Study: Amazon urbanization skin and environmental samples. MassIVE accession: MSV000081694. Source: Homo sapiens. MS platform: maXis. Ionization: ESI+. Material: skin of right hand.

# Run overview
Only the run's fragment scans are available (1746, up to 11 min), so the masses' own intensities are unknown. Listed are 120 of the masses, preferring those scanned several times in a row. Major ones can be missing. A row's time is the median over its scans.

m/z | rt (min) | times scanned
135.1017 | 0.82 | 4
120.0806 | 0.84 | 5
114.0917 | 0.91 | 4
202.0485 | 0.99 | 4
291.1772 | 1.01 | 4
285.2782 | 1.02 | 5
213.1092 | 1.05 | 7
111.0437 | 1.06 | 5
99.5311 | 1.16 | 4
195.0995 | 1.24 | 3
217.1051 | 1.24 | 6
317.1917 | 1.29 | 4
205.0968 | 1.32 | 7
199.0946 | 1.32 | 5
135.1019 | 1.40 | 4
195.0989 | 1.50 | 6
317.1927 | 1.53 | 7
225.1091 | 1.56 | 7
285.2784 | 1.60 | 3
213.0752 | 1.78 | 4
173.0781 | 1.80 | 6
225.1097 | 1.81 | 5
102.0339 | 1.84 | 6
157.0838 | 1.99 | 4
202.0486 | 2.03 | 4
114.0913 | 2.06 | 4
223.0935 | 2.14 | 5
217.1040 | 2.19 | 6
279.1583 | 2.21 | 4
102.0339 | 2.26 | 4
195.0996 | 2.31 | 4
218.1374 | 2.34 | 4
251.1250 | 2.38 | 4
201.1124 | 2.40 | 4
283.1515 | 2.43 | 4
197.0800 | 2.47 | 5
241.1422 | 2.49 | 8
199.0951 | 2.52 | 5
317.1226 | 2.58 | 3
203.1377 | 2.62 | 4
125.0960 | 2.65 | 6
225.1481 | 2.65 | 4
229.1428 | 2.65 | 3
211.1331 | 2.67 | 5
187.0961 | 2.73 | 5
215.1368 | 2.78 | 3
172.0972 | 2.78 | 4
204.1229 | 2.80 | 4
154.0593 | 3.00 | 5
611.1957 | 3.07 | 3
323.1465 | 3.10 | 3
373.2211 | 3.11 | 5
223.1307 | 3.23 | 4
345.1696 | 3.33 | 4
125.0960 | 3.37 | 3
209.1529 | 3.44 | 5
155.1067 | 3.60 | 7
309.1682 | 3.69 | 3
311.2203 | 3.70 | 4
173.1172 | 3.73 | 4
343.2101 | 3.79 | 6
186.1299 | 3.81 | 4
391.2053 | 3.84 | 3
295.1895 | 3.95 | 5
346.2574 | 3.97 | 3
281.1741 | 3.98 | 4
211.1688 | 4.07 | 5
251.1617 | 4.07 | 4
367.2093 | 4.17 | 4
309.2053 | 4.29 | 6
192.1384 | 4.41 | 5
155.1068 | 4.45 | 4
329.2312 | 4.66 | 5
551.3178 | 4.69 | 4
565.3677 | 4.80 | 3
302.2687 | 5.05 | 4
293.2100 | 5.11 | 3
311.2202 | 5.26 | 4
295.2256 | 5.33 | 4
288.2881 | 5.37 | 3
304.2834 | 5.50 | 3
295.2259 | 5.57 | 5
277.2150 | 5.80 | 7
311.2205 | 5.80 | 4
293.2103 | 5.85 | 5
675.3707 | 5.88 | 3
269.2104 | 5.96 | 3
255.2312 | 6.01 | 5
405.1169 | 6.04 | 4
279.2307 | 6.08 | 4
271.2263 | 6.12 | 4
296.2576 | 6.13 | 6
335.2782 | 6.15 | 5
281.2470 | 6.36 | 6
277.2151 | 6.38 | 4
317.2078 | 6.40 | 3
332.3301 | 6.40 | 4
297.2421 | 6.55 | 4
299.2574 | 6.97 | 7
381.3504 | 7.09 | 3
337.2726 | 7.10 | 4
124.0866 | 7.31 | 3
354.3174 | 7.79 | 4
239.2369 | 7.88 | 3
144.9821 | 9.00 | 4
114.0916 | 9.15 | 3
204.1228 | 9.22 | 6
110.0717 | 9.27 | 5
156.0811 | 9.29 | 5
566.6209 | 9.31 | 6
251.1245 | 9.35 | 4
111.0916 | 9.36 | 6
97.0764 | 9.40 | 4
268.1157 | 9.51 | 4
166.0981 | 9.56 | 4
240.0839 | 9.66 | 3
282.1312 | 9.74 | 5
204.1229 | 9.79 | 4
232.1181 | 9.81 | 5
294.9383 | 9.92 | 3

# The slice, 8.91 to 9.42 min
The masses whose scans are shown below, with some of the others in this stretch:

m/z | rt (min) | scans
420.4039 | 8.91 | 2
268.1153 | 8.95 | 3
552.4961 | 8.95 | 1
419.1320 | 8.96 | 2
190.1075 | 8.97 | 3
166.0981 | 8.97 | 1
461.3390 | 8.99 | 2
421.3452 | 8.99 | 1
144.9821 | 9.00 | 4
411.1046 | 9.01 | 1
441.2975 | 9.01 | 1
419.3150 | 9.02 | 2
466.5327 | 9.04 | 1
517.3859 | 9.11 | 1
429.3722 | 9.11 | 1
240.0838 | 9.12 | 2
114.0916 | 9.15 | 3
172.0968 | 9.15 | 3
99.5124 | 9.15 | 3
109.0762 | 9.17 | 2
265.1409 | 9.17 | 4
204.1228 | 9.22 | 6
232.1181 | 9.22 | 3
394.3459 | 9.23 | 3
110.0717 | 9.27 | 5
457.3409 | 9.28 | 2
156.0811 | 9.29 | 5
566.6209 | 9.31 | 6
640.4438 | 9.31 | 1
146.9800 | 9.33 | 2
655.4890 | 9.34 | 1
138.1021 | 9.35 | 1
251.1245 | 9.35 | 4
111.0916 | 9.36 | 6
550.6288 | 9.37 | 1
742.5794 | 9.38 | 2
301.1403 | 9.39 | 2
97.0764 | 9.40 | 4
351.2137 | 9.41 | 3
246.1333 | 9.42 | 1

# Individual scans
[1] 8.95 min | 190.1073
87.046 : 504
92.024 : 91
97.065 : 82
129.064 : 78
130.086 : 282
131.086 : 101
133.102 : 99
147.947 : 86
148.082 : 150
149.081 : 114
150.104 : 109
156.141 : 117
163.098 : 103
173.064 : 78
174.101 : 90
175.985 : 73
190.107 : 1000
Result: Tentative composition C8H16NO4+.

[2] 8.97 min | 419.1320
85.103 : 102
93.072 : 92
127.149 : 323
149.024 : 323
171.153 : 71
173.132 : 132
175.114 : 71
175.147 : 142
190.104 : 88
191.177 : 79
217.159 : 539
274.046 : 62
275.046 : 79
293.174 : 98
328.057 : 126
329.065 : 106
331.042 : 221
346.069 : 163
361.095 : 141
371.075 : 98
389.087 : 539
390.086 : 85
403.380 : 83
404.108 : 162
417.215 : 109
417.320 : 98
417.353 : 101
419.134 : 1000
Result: Small ions: 173.132 C13H17+, 127.149 C9H19+.

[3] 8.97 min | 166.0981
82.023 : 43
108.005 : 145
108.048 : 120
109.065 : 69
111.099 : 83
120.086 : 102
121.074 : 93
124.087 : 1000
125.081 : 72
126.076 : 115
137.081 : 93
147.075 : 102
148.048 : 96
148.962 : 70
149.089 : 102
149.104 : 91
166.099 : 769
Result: Precursor loses C2H2O to 124.087. Small ions: 109.065 C7H9O+.

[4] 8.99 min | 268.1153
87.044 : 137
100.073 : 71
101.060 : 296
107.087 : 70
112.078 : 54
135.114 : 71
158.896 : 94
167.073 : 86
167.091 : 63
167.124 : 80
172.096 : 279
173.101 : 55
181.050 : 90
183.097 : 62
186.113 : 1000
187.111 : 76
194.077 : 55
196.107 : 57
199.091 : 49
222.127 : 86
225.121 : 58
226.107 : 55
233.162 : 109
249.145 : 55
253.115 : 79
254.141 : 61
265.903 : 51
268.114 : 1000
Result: Tentative composition C11H19NNaO5+. (p = 0.59).
Peaks:
  268.114: C11H19NNaO5+ precursor
  226.107: C11H16NO4+
  186.113: C9H16NO3+ (loss of C2H3NaO2)
  181.050: C9H9O4+
  172.096: C8H14NO3+ (loss of C3H5NaO2)
  167.091: C6H15O5+
  101.060: C5H9O2+
  87.044: C4H7O2+

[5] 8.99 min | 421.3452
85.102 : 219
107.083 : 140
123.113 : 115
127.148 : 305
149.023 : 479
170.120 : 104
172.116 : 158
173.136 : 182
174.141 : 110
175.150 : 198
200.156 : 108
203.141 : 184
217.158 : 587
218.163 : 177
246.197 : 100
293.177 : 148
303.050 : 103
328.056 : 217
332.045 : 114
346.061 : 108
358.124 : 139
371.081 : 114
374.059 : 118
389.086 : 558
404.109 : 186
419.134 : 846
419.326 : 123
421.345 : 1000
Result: Small ions: 127.148 C9H19+, 85.102 C6H13+.

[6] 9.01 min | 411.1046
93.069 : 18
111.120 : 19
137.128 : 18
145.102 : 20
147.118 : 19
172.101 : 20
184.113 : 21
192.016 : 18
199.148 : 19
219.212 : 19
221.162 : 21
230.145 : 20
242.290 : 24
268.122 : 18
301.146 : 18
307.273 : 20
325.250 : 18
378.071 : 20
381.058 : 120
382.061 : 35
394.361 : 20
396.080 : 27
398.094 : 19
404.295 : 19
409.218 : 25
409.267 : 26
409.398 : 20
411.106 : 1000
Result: C20H20NaO8+; most likely C20H20O8 as [M+Na]+. No structure assigned.

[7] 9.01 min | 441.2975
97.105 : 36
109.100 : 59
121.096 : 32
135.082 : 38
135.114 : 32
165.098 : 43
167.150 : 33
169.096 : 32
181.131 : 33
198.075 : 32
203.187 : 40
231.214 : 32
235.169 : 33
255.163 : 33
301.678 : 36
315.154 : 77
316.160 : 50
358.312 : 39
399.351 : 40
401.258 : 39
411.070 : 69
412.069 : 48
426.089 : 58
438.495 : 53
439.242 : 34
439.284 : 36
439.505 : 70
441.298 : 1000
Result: Tentative composition C26H42NaO4+.

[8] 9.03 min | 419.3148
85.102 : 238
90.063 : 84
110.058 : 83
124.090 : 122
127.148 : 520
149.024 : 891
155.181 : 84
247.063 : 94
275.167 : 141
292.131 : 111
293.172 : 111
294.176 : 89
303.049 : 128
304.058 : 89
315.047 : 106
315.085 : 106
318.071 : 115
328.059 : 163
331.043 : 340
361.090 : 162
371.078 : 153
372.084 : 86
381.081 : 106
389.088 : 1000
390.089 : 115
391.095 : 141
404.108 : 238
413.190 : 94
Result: Composition C26H43O4+; not identified further.

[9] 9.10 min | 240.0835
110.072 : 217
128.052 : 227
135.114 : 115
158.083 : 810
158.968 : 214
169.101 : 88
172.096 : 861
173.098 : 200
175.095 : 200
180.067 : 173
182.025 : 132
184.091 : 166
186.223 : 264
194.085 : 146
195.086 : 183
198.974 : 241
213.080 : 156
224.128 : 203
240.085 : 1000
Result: Tentative composition C9H15NNaO5+. Another ion of the same compound would help confirm this.

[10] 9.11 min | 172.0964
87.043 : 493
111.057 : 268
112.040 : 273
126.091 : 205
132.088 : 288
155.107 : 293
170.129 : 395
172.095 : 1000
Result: Tentative composition C8H14NO3+.

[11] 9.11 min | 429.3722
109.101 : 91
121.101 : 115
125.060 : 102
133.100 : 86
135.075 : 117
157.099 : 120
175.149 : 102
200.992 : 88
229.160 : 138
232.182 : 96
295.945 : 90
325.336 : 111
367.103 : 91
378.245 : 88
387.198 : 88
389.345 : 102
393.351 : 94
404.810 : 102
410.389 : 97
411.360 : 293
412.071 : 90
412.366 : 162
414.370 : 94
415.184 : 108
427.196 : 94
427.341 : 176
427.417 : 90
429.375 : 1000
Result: Composition C29H49O2+; not identified further.

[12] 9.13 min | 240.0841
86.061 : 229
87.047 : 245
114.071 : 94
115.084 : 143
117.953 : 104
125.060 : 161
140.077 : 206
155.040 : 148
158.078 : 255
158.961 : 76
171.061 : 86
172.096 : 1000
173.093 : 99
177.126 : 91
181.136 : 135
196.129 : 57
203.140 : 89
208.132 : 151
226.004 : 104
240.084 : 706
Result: Tentative composition C9H15NNaO5+. Another ion of the same compound would help confirm this.

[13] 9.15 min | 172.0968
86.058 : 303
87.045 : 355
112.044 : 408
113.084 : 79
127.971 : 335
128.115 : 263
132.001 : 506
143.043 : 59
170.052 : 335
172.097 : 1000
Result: Tentative composition C8H14NO3+. Some main peaks are unassigned, so the spectrum may be mixed.

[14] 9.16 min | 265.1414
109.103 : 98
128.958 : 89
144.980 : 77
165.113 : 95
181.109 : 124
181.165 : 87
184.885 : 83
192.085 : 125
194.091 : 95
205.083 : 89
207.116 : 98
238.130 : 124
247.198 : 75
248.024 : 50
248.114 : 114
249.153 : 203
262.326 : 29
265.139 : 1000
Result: Precursor loses NH3 to 248.114, HCN to 238.130.

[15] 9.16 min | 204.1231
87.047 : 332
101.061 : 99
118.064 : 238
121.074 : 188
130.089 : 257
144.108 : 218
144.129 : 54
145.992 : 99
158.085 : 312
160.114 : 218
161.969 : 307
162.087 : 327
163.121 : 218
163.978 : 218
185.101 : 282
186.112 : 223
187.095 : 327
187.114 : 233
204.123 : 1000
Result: Tentative composition C9H18NO4+.

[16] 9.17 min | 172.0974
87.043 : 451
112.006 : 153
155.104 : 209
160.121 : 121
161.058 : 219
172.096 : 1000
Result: Tentative composition C8H14NO3+.

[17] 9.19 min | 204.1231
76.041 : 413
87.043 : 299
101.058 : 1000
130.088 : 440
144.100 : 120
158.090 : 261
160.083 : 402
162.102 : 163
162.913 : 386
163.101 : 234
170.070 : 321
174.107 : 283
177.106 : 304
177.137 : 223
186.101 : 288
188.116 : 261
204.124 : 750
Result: Tentative composition C9H18NO4+. Some main peaks are unassigned, so the spectrum may be mixed.

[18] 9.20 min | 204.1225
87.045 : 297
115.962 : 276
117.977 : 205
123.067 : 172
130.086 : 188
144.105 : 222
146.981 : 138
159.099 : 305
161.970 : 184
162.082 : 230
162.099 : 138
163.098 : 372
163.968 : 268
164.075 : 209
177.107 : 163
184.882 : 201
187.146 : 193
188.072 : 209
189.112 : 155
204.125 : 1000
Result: Tentative composition C9H18NO4+. This scan alone may not settle the call. Some main peaks are unassigned, so the spectrum may be mixed.

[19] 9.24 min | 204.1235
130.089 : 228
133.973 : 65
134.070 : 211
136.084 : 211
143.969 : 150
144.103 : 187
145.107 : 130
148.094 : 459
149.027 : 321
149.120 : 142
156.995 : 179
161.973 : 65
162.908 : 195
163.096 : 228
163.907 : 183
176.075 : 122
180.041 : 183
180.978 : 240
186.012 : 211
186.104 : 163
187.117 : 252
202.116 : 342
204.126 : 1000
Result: Precursor loses C2H4O2 to 144.103. Small ions: 144.103 C7H14NO2+.

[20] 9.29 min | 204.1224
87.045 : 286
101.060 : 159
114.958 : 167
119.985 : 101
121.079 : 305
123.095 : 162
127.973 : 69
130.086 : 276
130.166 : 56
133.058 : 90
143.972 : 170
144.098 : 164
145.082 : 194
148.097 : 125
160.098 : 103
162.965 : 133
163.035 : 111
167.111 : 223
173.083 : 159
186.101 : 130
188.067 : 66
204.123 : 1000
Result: Tentative composition C9H18NO4+. This scan alone may not settle the call.

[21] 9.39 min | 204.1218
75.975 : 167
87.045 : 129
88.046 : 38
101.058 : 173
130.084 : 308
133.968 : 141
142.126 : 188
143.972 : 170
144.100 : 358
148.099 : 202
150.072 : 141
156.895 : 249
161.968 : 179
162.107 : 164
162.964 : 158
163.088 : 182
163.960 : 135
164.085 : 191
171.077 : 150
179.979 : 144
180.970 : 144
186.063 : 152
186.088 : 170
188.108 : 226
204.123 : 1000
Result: Tentative composition C9H18NO4+. The call may need more than this one scan. Some main peaks are unassigned, so the spectrum may be mixed.

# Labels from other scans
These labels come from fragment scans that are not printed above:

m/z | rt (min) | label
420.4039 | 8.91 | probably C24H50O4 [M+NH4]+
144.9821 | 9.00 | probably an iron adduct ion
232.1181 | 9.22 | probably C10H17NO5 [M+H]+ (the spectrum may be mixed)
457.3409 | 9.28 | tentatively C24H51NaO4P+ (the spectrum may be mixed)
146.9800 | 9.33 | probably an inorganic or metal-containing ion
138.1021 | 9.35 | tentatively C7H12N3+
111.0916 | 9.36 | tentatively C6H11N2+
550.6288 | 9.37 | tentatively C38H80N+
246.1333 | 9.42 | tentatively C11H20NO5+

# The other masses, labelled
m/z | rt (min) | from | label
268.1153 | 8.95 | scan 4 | tentatively C11H19NNaO5+
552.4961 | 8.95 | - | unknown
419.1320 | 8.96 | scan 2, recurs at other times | unknown (perhaps background, or a peak's tail)
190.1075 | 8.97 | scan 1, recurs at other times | tentatively C8H16NO4+ (perhaps background, or a peak's tail)
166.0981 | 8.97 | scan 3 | unknown
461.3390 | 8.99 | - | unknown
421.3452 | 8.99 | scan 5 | unknown
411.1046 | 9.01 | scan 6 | probably C20H20O8 [M+Na]+
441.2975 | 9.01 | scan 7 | tentatively C26H42NaO4+
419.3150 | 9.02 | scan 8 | probably C26H43O4+
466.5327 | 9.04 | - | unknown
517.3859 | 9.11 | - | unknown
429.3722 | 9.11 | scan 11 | probably C29H49O2+
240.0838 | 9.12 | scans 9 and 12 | tentatively C9H15NNaO5+
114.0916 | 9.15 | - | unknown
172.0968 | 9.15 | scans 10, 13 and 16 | tentatively C8H14NO3+
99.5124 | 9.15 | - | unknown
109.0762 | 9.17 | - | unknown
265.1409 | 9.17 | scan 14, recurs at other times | unknown (perhaps background, or a peak's tail)
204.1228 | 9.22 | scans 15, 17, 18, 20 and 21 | tentatively C9H18NO4+
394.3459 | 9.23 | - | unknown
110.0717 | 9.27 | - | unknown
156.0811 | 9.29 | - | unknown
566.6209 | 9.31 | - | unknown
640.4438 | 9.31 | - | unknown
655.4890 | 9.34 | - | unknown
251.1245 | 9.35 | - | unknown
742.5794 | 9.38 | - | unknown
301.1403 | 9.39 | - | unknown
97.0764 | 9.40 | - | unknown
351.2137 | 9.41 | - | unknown